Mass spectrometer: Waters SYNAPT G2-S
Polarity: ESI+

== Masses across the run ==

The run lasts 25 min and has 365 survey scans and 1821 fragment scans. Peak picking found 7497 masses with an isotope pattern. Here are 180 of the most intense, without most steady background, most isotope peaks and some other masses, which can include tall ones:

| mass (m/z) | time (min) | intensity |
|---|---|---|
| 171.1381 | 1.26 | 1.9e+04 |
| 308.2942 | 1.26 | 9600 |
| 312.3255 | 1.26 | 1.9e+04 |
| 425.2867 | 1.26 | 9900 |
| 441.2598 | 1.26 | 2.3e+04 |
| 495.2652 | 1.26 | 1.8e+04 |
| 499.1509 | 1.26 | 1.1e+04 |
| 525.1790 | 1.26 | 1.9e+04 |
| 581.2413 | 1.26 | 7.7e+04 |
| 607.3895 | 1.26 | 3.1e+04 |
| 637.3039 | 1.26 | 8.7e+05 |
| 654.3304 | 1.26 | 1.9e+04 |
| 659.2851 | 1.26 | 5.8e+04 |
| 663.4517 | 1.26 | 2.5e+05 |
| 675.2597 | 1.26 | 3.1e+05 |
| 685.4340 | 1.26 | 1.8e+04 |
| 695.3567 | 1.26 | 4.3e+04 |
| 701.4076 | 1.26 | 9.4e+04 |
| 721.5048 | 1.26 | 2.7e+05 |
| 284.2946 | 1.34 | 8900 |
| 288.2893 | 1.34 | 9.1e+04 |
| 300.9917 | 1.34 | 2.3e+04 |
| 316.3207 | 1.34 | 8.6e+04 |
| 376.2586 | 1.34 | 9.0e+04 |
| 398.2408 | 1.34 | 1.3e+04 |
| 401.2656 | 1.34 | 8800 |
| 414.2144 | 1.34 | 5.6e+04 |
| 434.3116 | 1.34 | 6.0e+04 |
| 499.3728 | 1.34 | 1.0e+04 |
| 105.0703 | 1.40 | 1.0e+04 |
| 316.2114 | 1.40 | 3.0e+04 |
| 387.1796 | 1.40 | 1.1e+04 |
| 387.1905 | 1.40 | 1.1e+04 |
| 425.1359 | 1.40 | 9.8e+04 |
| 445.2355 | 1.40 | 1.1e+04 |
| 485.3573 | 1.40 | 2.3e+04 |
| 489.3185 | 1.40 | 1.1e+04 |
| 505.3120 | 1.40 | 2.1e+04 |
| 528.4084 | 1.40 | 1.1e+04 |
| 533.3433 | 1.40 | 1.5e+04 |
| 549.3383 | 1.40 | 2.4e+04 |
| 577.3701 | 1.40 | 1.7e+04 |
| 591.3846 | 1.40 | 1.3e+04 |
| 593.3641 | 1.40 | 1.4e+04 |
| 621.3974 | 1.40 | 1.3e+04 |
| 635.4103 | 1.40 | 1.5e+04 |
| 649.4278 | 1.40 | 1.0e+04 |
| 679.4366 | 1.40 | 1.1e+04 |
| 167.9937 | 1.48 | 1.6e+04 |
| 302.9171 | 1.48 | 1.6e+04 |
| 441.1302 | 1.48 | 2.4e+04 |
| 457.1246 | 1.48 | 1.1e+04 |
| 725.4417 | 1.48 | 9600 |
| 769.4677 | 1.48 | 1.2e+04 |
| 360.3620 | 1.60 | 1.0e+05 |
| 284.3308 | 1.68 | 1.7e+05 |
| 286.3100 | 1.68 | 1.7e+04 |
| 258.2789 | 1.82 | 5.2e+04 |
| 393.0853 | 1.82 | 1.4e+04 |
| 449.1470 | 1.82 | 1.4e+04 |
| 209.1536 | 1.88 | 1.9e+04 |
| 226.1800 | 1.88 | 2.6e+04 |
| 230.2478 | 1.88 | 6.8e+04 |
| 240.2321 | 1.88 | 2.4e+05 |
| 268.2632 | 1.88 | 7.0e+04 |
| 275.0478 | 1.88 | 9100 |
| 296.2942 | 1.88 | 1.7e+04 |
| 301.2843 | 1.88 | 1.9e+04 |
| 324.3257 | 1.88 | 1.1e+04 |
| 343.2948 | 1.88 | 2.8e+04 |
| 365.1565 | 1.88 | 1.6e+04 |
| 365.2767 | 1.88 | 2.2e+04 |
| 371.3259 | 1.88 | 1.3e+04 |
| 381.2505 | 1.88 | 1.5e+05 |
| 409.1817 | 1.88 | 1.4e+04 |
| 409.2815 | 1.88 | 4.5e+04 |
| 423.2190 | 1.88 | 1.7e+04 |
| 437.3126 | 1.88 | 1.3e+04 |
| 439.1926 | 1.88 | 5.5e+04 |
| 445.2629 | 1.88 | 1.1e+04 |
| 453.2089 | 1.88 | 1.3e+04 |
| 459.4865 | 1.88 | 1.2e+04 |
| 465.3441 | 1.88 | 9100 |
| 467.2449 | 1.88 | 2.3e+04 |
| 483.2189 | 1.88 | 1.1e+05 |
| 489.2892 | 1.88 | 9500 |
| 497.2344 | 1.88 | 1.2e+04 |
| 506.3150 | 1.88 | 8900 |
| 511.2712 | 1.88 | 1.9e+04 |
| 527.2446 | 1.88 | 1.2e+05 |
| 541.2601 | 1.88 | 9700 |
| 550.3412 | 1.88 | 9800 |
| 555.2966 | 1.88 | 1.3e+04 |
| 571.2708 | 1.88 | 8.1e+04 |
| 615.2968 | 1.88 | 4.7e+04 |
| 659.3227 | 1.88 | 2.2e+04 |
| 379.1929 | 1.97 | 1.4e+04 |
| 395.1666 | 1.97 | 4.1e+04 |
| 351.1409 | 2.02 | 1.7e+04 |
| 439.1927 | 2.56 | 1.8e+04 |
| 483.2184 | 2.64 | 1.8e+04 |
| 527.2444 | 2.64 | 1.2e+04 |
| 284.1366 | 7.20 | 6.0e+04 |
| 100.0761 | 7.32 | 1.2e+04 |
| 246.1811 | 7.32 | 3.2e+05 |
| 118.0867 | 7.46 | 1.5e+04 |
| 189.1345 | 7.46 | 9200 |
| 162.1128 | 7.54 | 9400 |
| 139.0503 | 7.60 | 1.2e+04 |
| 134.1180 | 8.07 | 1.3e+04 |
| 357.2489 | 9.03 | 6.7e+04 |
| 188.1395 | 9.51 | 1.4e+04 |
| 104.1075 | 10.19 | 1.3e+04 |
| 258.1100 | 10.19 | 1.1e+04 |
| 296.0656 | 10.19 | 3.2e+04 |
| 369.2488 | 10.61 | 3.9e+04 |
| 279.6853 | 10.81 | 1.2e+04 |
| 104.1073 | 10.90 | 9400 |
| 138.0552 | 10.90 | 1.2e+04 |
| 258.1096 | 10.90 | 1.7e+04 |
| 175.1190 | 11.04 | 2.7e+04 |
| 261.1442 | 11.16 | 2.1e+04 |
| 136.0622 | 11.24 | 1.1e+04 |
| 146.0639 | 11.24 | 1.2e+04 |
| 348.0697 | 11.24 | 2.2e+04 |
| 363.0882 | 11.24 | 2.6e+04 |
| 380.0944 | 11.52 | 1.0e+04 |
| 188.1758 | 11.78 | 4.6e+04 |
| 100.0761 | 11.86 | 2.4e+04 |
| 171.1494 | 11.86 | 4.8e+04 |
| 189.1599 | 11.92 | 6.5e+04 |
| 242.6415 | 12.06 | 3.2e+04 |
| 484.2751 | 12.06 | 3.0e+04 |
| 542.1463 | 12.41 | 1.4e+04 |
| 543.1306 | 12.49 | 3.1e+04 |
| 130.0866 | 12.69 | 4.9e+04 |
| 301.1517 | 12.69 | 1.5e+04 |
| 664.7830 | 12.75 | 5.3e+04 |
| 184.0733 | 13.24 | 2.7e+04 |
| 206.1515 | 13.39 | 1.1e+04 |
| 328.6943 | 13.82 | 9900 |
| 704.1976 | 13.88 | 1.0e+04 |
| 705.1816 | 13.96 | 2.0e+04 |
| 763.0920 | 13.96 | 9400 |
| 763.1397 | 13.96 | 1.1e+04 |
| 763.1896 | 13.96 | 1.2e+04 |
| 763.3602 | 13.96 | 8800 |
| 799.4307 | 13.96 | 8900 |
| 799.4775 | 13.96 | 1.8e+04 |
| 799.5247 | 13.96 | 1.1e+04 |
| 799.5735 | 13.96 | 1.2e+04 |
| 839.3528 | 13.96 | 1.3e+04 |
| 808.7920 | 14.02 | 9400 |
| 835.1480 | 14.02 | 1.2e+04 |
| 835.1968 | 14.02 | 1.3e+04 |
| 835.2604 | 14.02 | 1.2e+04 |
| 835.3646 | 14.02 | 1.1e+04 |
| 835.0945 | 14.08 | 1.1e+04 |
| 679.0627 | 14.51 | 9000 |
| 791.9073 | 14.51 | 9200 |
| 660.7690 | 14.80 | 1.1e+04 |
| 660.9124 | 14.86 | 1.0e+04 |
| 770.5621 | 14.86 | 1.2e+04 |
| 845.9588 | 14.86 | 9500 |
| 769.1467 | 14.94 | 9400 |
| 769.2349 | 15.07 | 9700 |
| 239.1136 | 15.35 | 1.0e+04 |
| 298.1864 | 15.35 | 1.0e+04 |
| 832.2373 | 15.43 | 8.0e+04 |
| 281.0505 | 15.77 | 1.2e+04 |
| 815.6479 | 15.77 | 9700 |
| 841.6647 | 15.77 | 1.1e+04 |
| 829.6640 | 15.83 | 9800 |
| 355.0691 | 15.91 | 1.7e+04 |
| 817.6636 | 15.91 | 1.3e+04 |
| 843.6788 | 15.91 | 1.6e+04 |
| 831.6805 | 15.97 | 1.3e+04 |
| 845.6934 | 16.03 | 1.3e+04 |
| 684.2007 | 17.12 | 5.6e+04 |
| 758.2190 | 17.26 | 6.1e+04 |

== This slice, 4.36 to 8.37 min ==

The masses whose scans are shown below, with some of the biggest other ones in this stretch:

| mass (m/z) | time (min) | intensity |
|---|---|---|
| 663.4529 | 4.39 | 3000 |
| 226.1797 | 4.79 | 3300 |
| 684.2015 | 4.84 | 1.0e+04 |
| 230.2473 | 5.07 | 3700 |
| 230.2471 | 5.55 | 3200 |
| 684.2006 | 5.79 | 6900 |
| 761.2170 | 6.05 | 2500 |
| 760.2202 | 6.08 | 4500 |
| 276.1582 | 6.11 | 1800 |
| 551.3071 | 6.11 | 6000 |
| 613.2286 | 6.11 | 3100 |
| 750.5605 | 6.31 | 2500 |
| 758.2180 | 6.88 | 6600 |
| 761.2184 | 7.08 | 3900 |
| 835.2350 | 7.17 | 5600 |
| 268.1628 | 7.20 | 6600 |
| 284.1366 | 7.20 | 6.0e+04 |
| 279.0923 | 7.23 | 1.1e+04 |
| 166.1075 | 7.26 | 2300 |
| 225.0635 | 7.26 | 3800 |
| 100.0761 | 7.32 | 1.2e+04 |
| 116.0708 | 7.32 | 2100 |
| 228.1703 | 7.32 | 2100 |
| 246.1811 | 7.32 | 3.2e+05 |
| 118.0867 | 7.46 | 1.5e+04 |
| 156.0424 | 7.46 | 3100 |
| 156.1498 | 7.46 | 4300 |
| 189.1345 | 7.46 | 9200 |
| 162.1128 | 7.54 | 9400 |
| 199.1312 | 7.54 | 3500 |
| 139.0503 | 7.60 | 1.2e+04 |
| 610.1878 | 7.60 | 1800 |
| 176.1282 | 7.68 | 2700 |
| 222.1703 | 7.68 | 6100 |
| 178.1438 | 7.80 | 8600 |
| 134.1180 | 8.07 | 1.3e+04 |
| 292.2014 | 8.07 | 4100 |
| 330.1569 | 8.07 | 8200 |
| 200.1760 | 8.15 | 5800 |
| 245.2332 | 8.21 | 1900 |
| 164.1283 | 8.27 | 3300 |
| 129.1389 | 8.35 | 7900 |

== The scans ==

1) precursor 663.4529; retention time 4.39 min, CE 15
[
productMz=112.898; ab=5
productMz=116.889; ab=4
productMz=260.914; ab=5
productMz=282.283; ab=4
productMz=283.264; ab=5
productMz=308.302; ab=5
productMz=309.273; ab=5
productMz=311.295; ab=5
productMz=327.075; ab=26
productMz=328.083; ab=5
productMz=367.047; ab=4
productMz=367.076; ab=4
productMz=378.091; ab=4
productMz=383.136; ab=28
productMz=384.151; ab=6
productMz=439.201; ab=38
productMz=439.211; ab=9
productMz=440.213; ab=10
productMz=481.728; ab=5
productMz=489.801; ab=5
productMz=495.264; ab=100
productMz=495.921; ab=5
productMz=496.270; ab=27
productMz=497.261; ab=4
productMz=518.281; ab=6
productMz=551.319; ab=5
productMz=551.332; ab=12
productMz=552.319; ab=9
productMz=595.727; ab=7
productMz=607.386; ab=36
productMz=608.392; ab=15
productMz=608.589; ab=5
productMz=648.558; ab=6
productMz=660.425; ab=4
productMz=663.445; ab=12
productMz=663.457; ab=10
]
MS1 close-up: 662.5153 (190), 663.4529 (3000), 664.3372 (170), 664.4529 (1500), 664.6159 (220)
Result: Tentative composition C42H64O4P+. This scan alone may not settle the call.

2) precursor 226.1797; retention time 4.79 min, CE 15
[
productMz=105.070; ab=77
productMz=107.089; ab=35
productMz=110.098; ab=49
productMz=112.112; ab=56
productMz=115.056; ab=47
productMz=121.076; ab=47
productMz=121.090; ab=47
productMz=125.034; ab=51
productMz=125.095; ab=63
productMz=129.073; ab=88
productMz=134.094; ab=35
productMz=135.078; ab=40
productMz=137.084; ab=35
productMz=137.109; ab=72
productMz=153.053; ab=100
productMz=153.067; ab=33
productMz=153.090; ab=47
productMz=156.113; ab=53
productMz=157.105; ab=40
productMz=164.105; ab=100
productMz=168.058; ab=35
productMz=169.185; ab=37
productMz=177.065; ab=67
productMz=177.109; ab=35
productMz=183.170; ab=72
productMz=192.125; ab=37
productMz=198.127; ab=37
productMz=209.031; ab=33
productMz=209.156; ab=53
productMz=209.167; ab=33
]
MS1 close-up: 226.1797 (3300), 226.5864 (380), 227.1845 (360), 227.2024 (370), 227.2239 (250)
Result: Tentative composition C13H24NO2+. Some main peaks are unassigned, so the spectrum may be mixed.

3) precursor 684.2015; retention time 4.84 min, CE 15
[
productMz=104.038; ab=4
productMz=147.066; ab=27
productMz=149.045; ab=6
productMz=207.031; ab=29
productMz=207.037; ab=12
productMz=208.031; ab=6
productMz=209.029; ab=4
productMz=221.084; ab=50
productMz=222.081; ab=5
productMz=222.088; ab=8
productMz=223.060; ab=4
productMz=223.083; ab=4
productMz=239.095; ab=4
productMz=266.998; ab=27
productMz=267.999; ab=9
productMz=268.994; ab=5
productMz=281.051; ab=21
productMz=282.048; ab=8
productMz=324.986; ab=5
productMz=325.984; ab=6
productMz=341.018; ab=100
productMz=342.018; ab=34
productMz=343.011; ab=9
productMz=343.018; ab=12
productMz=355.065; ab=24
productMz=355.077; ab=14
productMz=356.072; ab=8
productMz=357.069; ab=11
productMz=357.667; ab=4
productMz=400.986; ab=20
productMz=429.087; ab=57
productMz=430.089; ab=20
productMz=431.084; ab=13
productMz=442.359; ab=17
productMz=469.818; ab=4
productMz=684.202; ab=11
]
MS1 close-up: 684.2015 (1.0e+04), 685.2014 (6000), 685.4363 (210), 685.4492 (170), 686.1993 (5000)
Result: Likely siloxane background ion.

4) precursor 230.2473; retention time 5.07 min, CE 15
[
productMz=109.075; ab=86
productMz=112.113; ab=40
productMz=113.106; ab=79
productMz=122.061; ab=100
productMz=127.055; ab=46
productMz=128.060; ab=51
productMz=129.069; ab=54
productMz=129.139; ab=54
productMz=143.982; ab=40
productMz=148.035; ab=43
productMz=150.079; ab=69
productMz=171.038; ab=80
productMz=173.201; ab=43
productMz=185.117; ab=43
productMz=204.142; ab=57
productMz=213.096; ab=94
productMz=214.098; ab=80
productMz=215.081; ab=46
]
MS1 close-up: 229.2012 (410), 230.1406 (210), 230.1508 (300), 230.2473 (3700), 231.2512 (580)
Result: Tentative composition C14H32NO+. Some main peaks are unassigned, so the spectrum may be mixed.

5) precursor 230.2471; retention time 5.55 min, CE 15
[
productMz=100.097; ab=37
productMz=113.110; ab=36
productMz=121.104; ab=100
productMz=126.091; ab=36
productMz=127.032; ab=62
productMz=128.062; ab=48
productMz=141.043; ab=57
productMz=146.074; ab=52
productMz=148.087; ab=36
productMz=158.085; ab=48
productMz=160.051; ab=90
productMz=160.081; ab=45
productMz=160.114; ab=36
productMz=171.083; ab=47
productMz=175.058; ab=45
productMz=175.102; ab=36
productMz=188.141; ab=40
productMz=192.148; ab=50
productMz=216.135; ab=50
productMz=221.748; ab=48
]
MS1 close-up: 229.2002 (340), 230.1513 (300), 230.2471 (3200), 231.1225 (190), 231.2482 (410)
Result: Tentative composition C14H32NO+. This scan alone may not settle the call. Some main peaks are unassigned, so the spectrum may be mixed.

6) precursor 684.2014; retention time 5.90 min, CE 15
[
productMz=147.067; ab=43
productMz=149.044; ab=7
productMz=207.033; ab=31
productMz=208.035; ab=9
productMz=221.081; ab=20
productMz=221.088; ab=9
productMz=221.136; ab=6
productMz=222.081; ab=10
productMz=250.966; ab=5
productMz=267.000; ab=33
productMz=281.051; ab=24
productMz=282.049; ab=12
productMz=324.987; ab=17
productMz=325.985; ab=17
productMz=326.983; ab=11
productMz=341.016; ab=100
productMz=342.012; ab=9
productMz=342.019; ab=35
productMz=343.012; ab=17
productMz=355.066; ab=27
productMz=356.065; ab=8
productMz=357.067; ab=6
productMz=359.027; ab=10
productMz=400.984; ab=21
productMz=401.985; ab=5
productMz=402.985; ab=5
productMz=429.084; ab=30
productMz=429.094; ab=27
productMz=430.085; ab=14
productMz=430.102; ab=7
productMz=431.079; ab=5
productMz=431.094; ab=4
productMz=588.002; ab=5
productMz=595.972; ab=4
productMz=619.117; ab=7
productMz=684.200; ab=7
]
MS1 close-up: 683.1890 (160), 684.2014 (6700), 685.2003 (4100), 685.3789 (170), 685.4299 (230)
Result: Low-mass fragments fit 149.044 C5H9O5+, 147.067 C7H7N4+.

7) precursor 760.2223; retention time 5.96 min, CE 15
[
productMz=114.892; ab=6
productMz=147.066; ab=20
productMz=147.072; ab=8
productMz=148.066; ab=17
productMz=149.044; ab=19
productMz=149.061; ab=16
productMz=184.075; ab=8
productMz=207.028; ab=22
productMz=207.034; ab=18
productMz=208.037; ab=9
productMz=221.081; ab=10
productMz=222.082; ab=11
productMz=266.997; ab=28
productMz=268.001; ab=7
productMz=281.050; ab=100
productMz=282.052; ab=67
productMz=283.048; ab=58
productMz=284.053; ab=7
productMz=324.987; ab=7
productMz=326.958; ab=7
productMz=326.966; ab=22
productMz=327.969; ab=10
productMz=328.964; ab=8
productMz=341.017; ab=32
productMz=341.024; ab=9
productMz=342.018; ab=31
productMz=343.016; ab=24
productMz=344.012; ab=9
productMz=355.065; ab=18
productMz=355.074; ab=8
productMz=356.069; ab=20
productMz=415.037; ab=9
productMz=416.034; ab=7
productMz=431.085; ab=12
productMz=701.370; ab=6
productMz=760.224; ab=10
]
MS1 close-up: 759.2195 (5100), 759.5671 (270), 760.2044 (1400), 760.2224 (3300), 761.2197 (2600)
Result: Likely siloxane background ion. The spectrum may be mixed.

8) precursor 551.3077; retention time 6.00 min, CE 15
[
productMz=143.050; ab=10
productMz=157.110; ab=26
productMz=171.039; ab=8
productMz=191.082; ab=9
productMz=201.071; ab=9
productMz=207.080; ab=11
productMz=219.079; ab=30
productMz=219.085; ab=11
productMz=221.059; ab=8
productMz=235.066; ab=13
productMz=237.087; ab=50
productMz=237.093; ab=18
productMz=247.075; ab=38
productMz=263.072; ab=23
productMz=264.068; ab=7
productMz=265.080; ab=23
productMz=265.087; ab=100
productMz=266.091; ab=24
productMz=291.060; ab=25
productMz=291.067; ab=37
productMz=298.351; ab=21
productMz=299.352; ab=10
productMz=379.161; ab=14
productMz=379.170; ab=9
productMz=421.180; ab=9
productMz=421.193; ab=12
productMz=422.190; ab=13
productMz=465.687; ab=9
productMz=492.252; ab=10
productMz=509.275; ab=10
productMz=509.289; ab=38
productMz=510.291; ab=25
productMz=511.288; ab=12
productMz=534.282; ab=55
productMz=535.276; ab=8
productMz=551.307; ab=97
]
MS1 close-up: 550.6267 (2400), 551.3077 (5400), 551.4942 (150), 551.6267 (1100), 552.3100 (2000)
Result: C28H39N8O4+; most likely C28H38N8O4 as [M+H]+. No structure assigned.

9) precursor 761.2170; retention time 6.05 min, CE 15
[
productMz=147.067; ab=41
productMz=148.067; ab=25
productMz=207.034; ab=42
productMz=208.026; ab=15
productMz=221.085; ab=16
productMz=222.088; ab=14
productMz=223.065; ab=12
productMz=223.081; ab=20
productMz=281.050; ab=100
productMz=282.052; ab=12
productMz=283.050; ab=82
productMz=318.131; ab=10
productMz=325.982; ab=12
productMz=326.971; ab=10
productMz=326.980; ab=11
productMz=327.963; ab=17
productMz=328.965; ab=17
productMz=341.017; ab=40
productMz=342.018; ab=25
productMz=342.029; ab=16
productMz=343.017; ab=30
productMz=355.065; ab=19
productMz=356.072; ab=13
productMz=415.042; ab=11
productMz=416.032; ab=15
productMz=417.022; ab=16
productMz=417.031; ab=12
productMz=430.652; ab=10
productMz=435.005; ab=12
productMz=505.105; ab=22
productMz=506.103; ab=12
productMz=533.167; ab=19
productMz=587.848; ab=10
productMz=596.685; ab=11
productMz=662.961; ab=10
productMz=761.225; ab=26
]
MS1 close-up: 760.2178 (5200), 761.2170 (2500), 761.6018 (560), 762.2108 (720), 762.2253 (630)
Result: Likely siloxane background ion. This scan alone may not settle the call. The spectrum may be mixed.

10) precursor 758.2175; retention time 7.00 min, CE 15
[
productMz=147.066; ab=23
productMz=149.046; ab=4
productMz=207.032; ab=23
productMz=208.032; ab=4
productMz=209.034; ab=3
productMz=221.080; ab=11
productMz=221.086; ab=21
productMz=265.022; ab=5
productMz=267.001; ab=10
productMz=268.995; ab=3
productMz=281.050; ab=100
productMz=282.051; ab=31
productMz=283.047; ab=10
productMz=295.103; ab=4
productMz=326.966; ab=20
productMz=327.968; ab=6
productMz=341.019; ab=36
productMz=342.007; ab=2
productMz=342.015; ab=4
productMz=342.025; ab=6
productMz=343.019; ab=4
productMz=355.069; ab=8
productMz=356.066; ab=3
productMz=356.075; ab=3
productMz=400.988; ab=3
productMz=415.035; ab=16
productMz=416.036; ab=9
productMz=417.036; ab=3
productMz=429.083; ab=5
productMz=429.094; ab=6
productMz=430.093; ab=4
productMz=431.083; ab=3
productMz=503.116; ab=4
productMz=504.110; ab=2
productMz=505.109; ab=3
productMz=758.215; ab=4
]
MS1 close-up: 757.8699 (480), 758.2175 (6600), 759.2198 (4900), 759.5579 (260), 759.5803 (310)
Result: Likely siloxane background ion.

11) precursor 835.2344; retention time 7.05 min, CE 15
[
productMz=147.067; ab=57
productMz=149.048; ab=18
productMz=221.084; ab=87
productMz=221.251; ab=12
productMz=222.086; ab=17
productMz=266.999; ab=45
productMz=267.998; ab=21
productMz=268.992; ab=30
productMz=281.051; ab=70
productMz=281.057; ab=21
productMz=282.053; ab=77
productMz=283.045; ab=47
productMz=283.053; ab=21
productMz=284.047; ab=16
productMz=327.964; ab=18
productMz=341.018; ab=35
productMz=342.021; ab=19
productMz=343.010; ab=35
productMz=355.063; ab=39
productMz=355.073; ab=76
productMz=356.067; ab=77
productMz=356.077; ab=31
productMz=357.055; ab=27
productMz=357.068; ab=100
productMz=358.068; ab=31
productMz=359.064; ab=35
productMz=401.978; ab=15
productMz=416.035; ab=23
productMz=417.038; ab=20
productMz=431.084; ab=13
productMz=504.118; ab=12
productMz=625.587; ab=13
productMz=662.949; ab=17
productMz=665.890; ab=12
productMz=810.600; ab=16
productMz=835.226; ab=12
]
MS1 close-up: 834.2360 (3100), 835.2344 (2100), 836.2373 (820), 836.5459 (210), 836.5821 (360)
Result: Low-mass fragments fit 147.067 C7H7N4+. The spectrum may be mixed.

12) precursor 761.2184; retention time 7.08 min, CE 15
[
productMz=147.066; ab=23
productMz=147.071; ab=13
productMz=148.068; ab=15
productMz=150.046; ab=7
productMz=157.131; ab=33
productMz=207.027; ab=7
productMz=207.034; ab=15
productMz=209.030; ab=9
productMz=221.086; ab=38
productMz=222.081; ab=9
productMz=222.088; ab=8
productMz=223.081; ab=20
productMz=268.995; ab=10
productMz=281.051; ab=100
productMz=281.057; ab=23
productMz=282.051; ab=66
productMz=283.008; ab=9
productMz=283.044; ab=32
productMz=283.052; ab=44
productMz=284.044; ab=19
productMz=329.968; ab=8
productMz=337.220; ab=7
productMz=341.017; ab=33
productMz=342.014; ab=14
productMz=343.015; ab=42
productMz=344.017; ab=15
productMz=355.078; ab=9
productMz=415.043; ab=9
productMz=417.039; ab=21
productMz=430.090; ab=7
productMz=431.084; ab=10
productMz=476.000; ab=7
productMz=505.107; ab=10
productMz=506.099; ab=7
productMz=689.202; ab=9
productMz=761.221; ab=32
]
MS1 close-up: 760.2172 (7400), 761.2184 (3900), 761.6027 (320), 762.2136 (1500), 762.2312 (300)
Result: Likely siloxane background ion.

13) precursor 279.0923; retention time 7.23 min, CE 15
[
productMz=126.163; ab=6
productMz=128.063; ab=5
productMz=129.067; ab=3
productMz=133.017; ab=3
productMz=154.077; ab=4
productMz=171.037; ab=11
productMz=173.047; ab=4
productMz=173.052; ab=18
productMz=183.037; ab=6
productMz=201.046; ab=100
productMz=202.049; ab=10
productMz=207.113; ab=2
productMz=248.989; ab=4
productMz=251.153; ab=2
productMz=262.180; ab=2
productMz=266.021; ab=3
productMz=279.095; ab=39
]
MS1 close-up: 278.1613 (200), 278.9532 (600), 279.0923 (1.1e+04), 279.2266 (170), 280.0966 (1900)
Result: Tentatively Triphenylphosphine oxide, O=P(c1ccccc1)(c1ccccc1)c1ccccc1 (C18H15OP, [M+H]+). Likely class: Benzene and substituted derivatives. This scan alone may not settle the call.
Peak assignments:
- 201.046 C12H10OP+ loss of C6H6
- 279.095 C18H16OP+ precursor
Ranked candidates for C18H15OP [M+H]+:
- Triphenylphosphine oxide, O=P(c1ccccc1)(c1ccccc1)c1ccccc1: 58%
- none of these: 42%

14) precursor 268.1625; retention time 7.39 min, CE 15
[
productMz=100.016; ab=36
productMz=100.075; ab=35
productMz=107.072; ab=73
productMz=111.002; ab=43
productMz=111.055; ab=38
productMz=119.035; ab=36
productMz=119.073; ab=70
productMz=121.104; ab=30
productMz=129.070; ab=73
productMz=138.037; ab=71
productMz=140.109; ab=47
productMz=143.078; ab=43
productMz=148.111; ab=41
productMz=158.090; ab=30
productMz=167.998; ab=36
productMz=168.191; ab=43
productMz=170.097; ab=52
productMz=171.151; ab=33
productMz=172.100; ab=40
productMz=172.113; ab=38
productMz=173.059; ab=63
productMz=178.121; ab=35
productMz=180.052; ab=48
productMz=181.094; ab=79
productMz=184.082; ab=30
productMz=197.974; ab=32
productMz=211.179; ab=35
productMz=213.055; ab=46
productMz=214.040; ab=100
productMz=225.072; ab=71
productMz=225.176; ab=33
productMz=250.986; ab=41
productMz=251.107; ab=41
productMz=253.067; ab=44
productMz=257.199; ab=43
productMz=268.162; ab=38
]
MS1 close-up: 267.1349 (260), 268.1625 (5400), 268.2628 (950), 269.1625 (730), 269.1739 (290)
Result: Unknown.

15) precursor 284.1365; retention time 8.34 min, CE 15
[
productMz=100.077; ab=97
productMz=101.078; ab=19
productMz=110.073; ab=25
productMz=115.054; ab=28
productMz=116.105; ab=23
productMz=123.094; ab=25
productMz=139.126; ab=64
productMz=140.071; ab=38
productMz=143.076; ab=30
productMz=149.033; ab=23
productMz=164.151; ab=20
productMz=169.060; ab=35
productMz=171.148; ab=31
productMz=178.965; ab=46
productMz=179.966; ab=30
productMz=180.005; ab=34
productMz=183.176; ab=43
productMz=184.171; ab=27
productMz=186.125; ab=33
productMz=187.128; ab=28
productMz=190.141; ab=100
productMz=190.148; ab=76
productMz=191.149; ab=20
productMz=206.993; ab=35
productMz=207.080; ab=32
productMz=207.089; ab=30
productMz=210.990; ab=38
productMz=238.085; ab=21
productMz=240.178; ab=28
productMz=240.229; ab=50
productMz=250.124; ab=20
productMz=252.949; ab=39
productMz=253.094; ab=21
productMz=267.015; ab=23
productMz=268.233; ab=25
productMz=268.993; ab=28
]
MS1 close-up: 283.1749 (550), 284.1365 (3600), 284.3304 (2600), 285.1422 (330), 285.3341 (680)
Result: Low-mass fragments fit 140.071 C7H10NO2+, 115.054 C9H7+. The spectrum may be mixed.

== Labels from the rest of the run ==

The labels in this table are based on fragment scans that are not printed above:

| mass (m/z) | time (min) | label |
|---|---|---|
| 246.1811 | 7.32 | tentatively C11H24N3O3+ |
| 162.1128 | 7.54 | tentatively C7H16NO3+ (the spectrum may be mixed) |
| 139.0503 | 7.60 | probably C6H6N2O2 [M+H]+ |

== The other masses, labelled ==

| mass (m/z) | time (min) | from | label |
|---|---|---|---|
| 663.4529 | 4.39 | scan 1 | tentatively C42H64O4P+ |
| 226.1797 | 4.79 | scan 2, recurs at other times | tentatively C13H24NO2+ (the spectrum may be mixed) (perhaps background, or a peak's tail) |
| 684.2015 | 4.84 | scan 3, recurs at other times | probably a siloxane background ion (perhaps background, or a peak's tail) |
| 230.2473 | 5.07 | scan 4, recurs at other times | tentatively C14H32NO+ (the spectrum may be mixed) (perhaps background, or a peak's tail) |
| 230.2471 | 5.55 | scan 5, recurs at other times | tentatively C14H32NO+ (the spectrum may be mixed) (perhaps background, or a peak's tail) |
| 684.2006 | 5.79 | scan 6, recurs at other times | no label (perhaps background, or a peak's tail) |
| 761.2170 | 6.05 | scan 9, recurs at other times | probably a siloxane background ion (perhaps background, or a peak's tail) |
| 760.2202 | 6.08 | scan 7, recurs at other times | probably a siloxane background ion (perhaps background, or a peak's tail) |
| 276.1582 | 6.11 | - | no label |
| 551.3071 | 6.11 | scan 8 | probably C28H38N8O4 [M+H]+ |
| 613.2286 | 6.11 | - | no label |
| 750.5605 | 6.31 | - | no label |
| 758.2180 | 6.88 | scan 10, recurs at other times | probably a siloxane background ion (perhaps background, or a peak's tail) |
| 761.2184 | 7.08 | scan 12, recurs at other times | probably a siloxane background ion (perhaps background, or a peak's tail) |
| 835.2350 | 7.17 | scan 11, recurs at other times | no label (perhaps background, or a peak's tail) |
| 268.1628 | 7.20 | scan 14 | no label |
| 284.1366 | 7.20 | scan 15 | no label |
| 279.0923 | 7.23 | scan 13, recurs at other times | tentatively Triphenylphosphine oxide, C18H15OP [M+H]+, usually a lab contaminant (perhaps background, or a peak's tail) |
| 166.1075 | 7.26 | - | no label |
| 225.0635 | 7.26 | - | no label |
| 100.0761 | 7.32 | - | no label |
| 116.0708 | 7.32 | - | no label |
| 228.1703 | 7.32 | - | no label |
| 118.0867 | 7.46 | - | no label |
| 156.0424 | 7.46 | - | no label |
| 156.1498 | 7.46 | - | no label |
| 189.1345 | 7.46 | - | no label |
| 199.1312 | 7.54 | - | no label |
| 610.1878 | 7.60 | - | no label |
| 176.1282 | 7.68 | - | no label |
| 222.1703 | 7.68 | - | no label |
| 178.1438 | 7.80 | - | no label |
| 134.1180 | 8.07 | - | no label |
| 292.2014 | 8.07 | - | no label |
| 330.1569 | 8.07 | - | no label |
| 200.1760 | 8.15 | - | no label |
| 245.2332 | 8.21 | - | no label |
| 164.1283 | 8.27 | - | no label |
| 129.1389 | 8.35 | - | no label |